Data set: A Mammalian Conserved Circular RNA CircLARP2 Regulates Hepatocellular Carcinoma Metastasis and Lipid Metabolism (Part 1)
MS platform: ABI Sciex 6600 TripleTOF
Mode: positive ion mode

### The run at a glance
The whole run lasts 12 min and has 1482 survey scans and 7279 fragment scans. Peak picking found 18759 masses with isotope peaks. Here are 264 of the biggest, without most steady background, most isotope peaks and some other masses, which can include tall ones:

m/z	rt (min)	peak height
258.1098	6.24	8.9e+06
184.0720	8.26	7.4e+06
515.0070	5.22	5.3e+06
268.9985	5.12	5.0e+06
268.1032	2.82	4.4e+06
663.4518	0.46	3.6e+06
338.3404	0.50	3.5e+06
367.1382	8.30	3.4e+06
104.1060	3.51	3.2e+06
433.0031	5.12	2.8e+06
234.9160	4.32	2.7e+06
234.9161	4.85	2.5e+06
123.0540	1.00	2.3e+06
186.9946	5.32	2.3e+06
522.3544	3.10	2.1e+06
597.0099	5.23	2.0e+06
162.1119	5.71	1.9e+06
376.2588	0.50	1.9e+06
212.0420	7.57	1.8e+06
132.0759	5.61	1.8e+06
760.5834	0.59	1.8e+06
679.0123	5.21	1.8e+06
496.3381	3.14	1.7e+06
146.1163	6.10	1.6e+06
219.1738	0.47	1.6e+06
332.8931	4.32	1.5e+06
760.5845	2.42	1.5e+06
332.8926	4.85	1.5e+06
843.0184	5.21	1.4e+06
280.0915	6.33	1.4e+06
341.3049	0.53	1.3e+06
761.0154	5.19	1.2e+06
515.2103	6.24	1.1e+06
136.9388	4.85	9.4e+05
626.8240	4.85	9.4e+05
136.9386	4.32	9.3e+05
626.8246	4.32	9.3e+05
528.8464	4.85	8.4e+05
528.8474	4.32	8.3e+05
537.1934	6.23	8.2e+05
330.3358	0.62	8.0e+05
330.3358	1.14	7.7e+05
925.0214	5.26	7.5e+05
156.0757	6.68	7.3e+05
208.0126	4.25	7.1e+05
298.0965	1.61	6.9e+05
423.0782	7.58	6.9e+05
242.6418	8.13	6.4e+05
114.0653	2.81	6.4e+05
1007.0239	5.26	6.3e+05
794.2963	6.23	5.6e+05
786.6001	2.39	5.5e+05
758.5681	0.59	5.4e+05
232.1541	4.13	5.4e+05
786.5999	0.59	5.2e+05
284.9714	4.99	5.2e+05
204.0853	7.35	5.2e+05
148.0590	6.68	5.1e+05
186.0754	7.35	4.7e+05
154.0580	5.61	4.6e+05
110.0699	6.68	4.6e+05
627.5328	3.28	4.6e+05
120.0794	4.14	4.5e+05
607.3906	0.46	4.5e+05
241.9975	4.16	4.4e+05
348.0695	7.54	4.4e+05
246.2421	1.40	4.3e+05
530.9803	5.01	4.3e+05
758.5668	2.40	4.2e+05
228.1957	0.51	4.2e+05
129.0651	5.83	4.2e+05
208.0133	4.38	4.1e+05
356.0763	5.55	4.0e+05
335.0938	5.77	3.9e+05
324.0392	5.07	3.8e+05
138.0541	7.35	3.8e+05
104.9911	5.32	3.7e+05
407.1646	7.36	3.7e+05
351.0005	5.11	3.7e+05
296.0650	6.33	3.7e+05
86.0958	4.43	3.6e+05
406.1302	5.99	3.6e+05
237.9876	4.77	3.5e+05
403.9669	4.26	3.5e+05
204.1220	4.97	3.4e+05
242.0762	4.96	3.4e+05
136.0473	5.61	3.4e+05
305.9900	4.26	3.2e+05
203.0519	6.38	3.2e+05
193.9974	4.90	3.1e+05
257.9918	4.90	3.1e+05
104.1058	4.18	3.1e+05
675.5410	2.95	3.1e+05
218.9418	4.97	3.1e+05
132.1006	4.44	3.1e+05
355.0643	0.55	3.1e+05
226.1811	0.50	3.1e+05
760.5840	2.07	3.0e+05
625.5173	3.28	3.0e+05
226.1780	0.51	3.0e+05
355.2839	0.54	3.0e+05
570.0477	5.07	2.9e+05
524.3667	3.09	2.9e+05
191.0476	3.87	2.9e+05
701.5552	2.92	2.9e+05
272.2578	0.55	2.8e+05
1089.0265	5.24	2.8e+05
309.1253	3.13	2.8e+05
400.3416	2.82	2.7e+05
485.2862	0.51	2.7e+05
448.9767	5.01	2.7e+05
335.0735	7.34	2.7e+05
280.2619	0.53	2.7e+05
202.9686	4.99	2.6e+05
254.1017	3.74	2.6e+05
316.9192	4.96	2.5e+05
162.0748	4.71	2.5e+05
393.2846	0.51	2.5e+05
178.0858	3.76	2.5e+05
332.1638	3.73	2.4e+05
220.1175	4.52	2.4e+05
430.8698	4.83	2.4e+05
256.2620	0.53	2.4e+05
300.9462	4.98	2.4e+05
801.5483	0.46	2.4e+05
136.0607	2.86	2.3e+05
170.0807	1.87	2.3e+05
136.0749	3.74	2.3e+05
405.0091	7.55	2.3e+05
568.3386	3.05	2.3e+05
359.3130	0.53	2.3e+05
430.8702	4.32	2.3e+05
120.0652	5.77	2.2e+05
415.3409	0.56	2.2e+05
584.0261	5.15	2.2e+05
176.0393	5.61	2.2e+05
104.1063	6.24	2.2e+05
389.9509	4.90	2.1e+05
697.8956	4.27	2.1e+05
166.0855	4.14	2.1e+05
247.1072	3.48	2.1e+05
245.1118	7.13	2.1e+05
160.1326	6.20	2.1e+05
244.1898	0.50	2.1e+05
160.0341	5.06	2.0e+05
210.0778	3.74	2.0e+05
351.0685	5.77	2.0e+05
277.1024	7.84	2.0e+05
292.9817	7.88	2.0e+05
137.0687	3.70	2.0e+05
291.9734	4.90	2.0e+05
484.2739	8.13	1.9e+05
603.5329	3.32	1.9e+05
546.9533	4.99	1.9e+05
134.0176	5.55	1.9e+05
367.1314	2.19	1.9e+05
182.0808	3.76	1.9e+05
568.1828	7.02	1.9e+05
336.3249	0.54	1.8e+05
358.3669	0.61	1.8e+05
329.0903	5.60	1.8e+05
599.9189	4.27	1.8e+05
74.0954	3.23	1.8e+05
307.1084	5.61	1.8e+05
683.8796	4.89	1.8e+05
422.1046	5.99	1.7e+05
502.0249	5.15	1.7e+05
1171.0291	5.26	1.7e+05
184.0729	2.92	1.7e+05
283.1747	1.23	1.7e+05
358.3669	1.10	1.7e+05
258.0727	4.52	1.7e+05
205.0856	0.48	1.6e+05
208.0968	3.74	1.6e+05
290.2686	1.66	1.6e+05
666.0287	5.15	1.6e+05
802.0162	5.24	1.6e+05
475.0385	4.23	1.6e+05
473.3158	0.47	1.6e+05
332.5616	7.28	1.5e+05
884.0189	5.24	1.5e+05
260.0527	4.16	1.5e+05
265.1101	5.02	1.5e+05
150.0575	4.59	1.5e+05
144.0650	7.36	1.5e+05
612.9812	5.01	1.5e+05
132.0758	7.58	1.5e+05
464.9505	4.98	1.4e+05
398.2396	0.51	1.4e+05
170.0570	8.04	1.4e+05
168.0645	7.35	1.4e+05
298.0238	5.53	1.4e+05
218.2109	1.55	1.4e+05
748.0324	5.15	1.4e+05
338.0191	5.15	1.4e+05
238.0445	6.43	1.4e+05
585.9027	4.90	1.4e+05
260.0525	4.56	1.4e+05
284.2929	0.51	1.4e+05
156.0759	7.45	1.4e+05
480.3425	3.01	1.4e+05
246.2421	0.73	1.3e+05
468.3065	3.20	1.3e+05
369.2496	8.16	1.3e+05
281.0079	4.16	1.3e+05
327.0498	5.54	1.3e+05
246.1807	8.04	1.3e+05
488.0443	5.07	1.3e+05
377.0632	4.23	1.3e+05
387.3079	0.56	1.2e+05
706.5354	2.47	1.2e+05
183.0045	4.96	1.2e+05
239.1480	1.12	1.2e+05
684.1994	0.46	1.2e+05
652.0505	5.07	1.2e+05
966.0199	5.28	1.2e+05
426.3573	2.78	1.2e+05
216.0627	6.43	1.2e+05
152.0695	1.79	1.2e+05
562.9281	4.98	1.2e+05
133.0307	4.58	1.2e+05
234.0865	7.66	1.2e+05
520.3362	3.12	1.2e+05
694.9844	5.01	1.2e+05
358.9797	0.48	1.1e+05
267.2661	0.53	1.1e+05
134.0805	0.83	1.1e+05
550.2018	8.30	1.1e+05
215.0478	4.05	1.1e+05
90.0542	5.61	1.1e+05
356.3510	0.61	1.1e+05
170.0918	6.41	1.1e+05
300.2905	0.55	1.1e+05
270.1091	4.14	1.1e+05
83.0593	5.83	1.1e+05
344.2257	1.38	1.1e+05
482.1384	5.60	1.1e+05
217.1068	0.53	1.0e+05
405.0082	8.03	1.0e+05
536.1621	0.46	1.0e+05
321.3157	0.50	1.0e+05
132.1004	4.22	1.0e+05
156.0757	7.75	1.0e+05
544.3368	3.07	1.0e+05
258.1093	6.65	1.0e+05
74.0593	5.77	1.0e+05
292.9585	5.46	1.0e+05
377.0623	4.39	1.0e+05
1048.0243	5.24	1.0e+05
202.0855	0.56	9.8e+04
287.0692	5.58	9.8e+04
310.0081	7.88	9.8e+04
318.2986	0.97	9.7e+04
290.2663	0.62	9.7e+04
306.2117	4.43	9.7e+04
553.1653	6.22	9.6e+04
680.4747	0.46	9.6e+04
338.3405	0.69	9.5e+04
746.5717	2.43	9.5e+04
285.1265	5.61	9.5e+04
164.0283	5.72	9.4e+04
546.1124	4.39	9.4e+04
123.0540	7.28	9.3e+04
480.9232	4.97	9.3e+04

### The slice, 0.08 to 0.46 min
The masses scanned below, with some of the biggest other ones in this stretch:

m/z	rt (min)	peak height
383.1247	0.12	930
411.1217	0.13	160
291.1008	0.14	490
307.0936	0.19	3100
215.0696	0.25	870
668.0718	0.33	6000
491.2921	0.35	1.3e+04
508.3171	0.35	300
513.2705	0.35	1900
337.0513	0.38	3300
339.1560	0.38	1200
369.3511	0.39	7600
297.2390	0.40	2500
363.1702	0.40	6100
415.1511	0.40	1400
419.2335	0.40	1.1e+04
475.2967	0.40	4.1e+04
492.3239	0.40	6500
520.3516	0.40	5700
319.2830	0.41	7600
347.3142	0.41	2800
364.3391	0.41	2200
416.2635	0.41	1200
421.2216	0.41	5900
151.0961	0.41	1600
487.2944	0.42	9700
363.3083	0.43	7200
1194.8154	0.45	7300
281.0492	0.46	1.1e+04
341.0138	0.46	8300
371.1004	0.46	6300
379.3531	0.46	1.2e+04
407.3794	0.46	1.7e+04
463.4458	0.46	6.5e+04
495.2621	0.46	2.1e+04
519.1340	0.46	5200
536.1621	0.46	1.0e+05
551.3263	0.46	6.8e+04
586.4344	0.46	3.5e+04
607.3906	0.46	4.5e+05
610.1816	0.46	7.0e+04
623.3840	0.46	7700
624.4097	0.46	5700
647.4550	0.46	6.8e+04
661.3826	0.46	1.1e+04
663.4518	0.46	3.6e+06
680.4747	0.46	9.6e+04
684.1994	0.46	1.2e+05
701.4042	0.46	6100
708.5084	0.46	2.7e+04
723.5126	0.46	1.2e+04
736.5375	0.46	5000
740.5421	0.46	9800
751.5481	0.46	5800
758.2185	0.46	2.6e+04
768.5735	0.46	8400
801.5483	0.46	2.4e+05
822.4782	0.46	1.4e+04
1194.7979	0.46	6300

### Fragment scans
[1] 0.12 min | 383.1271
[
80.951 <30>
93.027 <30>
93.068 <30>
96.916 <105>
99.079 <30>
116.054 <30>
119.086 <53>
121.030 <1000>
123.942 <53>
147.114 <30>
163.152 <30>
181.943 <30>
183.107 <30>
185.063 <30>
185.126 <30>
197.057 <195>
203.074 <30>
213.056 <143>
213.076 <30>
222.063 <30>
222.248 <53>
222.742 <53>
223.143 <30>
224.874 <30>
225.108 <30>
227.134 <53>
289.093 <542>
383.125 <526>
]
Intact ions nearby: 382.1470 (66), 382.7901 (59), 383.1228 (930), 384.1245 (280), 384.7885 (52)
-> Fragments with one fitting formula: 119.086 C9H11+. Ranked ion formulas (unconfirmed): C17H23N2O6S+, score 0.10.

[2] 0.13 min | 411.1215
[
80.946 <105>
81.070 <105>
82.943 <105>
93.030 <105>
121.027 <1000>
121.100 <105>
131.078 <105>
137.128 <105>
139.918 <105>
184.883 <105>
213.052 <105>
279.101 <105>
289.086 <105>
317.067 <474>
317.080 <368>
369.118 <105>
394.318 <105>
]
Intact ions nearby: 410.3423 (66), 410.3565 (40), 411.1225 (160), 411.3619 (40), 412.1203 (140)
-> Ranked ion formulas (unconfirmed): C18H23N2O7S+, score 0.14. The spectrum may be mixed.

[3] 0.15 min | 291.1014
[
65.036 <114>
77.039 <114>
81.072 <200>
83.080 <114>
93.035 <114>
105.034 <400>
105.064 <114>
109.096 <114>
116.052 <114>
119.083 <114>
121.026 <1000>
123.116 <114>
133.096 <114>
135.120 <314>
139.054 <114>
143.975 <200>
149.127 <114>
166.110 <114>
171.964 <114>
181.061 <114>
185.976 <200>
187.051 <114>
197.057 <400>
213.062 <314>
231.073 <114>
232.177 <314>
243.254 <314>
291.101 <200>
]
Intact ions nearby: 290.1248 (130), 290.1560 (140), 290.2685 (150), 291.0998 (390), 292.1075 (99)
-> Best ion formula, uncertain: C19H15O3+. Some main peaks are unassigned, so the spectrum may be mixed.

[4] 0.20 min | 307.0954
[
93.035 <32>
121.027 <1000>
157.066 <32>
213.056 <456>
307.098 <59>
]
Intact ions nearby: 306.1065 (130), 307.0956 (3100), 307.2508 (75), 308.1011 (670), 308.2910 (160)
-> Likely formula C19H14O4 ([M+H]+, ion C19H15O4+).
Chance of each structure for C19H14O4 [M+H]+:
- O=C(c1ccc(O)cc1)c1ccc(O)cc1-c1ccc(O)cc1: 12%
- something else: 88%
Peak formulas, by exact mass:
- m/z 121.027 C7H5O2+ (C12H10O2 lost)
- m/z 213.056 C13H9O3+ (C6H6O lost)
- m/z 307.098 C19H15O4+ (precursor)

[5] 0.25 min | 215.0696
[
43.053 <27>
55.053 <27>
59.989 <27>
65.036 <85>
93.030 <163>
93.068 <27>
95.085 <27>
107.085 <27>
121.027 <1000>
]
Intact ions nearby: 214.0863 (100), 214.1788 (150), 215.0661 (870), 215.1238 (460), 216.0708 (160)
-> Best ion formula, uncertain: C13H11O3+. The call may need more than this one scan.
Chance of each structure for C13H10O3 [M+H]+:
- phenyl (E)-3-(furan-2-yl)prop-2-enoate, O=C(C=Cc1ccco1)Oc1ccccc1: 28%
- Phenyl salicylate, O=C(Oc1ccccc1)c1ccccc1O: 8%
- something else: 64%
Peak formulas, by exact mass:
- m/z 121.027 C7H5O2+ (C6H6O lost)

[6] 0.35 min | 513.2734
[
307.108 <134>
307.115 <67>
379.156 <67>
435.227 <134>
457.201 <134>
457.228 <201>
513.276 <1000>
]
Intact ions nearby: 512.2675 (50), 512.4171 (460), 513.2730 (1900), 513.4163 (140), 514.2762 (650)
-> Composition C28H43NaO5P+; not identified further. Another ion of the same compound would help confirm this.

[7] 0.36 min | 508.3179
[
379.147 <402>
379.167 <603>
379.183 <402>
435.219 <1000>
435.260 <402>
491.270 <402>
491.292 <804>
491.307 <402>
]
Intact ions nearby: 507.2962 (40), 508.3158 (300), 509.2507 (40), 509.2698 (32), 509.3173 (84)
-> Comes out with scan 6, and together they fit one molecule, C28H43O5P, as [M+Na]+ there and [M+NH4]+ here. The ion is then C28H47NO5P+.

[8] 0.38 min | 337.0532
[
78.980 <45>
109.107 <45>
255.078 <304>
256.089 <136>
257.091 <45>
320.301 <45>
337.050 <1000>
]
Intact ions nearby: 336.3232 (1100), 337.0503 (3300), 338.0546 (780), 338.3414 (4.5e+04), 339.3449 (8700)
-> Best ion formula, uncertain: C19H13O4S+.
Chance of each structure for C19H12O4S [M+H]+:
- O=S1(=O)OC2(c3ccccc3Oc3ccccc32)c2ccccc21: 42%
- something else: 58%
Peak formulas, by exact mass:
- m/z 255.078 C19H11O+ (H2O3S lost)
- m/z 337.050 C19H13O4S+ (precursor)

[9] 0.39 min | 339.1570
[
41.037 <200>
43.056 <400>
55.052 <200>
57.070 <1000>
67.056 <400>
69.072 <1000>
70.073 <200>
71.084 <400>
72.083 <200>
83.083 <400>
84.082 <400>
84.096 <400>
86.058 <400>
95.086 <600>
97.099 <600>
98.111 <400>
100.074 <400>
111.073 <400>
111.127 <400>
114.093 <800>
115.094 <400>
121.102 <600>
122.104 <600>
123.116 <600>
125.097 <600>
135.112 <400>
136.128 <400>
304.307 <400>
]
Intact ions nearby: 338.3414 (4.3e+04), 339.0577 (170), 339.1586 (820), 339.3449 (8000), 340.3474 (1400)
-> Fragments with one fitting formula: 135.112 C5H15N2O2+, 125.097 C8H13O+, 121.102 C9H13+, 114.093 C6H12NO+, 95.086 C7H11+, 84.082 C5H10N+, 71.084 C5H11+, 57.070 C4H9+, 41.037 C3H5+. The spectrum may be mixed.

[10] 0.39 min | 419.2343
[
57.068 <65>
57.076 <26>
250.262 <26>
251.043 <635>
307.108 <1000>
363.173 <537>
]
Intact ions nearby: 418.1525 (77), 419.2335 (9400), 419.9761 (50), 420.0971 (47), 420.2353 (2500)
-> Composition C24H36O4P+; not identified further. Class: Organic phosphoric acids and derivatives. May be an in-source fragment.
Peak formulas, by exact mass:
- m/z 307.108 C16H20O4P+ (C8H16 lost)
- m/z 363.173 C20H28O4P+ (C4H8 lost)

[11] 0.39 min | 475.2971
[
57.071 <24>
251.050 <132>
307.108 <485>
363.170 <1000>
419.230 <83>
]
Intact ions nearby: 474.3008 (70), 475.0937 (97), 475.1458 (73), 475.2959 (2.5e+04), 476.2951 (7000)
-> [M+H]+ of C28H43O4P; best candidate, uncertain: bis(2,4-ditert-butylphenyl) hydrogen phosphate, CC(C)(C)c1ccc(OP(=O)(O)Oc2ccc(C(C)(C)C)cc2C(C)(C)C)c(C(C)(C)C)c1. Class: Organic phosphoric acids and derivatives.
Chance of each structure for C28H43O4P [M+H]+:
- bis(2,4-ditert-butylphenyl) hydrogen phosphate, CC(C)(C)c1ccc(OP(=O)(O)Oc2ccc(C(C)(C)C)cc2C(C)(C)C)c(C(C)(C)C)c1: 59%
- something else: 41%
Peak formulas, by exact mass:
- m/z 307.108 C16H20O4P+ (C12H24 lost)
- m/z 363.170 C20H28O4P+ (C8H16 lost)

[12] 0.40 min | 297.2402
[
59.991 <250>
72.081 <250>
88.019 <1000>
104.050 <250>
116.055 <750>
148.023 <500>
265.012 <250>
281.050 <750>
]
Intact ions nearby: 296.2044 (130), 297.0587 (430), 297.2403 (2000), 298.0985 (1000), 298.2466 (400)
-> Fragments with one fitting formula: 72.081 C4H10N+.

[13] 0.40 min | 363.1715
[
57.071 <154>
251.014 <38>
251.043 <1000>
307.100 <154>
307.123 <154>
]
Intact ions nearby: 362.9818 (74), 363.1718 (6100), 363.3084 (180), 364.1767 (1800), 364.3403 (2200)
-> Elutes with scan 11, which has this ion among its fragments, so it may be a piece formed before the scan. Without that clue: Composition C20H28O4P+; not identified further. A better scan would help confirm this. Some main peaks are unassigned, so the spectrum may be mixed.

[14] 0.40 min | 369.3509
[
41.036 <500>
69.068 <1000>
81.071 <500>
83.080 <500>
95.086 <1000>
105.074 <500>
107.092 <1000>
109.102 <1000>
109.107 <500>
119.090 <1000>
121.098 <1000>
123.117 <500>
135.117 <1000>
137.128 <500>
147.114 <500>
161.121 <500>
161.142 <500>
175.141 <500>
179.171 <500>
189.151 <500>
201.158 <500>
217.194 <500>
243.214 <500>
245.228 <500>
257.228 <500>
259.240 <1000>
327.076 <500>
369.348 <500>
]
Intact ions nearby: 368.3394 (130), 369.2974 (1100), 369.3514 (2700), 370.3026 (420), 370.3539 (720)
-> Best ion formula, uncertain: C27H45+. May be an in-source fragment.

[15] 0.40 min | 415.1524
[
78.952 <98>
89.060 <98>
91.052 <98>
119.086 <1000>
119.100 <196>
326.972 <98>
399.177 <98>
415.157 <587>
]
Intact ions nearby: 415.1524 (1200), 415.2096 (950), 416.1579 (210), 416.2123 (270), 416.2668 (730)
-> Fragments with one fitting formula: 119.086 C9H11+, 89.060 C4H9O2+. Ranked ion formulas (unconfirmed): C19H28O8P+, score 0.25. The spectrum may be mixed.

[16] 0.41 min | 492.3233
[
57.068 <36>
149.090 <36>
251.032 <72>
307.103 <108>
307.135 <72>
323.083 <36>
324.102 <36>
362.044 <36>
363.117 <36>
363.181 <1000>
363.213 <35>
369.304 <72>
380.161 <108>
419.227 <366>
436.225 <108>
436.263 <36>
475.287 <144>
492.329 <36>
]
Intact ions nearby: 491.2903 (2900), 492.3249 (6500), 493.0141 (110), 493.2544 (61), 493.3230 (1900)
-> Elutes with scan 11, and the two masses fit one molecule, C28H43O4P, as [M+H]+ there and [M+NH4]+ here. That would make the ion C28H47NO4P+.

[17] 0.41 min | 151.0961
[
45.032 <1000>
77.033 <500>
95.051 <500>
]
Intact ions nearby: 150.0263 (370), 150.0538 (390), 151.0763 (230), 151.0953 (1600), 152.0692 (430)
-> Best ion formula, uncertain: C6H15O4+.
Chance of each structure for C6H14O4 [M+H]+:
- Triethylene glycol, OCCOCCOCCO: 10%
- something else: 90%
Peak formulas, by exact mass:
- m/z 45.032 C2H5O+ (C4H10O3 lost)

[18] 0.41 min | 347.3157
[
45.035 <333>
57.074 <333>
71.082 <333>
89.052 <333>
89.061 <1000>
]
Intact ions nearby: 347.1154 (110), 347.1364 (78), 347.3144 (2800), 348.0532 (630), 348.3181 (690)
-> Best ion formula, uncertain: C20H43O4+. Some main peaks are unassigned, so the spectrum may be mixed.

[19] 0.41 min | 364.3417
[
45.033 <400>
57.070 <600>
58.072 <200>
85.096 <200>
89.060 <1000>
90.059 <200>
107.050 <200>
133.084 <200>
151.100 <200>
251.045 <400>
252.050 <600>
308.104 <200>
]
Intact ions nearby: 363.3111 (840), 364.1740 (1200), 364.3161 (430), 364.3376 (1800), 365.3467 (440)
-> Best ion formula, uncertain: C20H46NO4+. Another ion of the same compound would help confirm this.

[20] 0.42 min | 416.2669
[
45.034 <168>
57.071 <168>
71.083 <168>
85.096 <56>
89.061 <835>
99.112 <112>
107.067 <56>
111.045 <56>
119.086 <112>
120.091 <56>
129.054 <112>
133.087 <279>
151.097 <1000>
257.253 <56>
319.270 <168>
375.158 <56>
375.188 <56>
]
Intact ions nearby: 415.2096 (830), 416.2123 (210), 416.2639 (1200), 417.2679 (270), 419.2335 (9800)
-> Composition C18H42NO7S+; not identified further. Class: Organic sulfuric acids and derivatives.
Peak formulas, by exact mass:
- m/z 45.034 C2H5O+
- m/z 57.071 C4H9+
- m/z 111.045 C6H7O2+
- m/z 119.086 C9H11+
- m/z 129.054 C6H9O3+
- m/z 151.097 C6H15O4+

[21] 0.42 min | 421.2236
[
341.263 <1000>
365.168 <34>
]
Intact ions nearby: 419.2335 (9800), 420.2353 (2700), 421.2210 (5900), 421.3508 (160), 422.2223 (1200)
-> [M+Na]+ of C18H38O7S; a weak lead is 2-[2-(2-dodecoxyethoxy)ethoxy]ethyl hydrogen sulfate, CCCCCCCCCCCCOCCOCCOCCOS(=O)(=O)O or something close to it. Class: Organic sulfuric acids and derivatives. Another ion of the same compound would help confirm this.
Peak formulas, by exact mass:
- m/z 341.263 C18H38NaO4+ (SO3 lost)

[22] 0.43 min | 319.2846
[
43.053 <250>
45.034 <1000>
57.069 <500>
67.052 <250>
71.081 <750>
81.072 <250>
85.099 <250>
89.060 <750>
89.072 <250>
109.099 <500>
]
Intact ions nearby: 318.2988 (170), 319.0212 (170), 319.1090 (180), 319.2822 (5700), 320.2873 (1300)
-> Best ion formula, uncertain: C18H39O4+. The call may need more than this one scan. Some main peaks are unassigned, so the spectrum may be mixed.

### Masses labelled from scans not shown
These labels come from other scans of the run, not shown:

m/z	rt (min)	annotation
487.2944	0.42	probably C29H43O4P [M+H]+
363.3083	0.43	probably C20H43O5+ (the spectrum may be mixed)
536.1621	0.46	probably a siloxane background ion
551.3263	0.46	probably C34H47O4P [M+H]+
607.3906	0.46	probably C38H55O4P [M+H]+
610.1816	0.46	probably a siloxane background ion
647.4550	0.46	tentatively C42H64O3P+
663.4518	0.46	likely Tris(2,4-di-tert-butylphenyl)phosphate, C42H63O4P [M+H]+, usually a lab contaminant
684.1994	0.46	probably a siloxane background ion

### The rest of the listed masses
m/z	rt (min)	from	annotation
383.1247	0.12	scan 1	not assigned
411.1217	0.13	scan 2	not assigned
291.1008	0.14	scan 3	tentatively C19H15O3+ (the spectrum may be mixed)
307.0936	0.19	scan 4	probably C19H14O4 [M+H]+
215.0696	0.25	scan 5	tentatively C13H11O3+
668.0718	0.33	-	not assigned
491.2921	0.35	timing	probably [M+H]+ of the molecule that gives 513.2705 (C28H43O5P)
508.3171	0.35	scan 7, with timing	probably [M+NH4]+ of the molecule that gives 513.2705 (C28H43O5P)
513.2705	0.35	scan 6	probably C28H43NaO5P+, which with 491.2921 and 508.3171 fits [M+Na]+ of C28H43O5P
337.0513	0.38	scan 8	tentatively C19H13O4S+
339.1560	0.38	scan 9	not assigned
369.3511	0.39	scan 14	tentatively C27H45+
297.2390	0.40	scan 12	not assigned
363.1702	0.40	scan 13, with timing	C20H28O4P+, probably an in-source fragment of the molecule that gives 475.2967 (C28H43O4P), usually a lab contaminant
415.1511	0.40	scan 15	not assigned
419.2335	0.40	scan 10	C24H36O4P+
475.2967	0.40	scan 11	tentatively bis(2,4-ditert-butylphenyl) hydrogen phosphate, C28H43O4P [M+H]+, usually a lab contaminant
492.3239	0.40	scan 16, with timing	probably [M+NH4]+ of the molecule that gives 475.2967 (C28H43O4P), usually a lab contaminant
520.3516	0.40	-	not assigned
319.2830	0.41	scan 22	tentatively C18H39O4+ (the spectrum may be mixed)
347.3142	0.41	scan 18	tentatively C20H43O4+ (the spectrum may be mixed)
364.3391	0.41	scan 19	tentatively C20H46NO4+
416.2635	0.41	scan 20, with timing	probably [M+NH4]+ of the molecule that gives 421.2216 (C18H38O7S), usually a lab contaminant
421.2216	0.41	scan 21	tentatively 2-[2-(2-dodecoxyethoxy)ethoxy]ethyl hydrogen sulfate or an isomer, C18H38O7S [M+Na]+, usually a lab contaminant
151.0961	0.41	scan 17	tentatively C6H15O4+
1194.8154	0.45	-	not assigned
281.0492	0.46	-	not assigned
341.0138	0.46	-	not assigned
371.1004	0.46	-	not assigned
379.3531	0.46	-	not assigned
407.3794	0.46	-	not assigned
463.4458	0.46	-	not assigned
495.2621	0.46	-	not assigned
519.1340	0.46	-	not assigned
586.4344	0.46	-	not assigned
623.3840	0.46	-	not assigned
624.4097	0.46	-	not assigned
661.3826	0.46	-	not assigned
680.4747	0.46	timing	probably [M+NH4]+ of the molecule that gives 663.4518 (likely Tris(2,4-di-tert-butylphenyl)phosphate), usually a lab contaminant
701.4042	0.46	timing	probably [M+K]+ of the molecule that gives 663.4518 (likely Tris(2,4-di-tert-butylphenyl)phosphate), usually a lab contaminant
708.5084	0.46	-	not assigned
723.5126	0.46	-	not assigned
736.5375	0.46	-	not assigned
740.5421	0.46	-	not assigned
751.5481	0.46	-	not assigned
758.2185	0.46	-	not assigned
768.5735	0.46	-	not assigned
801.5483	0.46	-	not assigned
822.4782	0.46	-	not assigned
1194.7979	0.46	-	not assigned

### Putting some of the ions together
- At 0.35 min, 3 masses probably come from one molecule, C28H43O5P: 513.2705 [M+Na]+, 491.2921 [M+H]+ and 508.3171 [M+NH4]+.
- At 0.40 min, 3 masses probably come from one molecule, tentatively bis(2,4-ditert-butylphenyl) hydrogen phosphate (C28H43O4P), usually a lab contaminant: 475.2967 [M+H]+, 492.3239 [M+NH4]+ and 363.1702 fragment.
- At 0.41 min, 2 masses probably come from one molecule, tentatively 2-[2-(2-dodecoxyethoxy)ethoxy]ethyl hydrogen sulfate or an isomer (C18H38O7S), usually a lab contaminant: 421.2216 [M+Na]+ and 416.2635 [M+NH4]+.
- At 0.46 min, 3 masses probably come from one molecule, likely Tris(2,4-di-tert-butylphenyl)phosphate (C42H63O4P), usually a lab contaminant: 663.4518 [M+H]+, 680.4747 [M+NH4]+ and 701.4042 [M+K]+.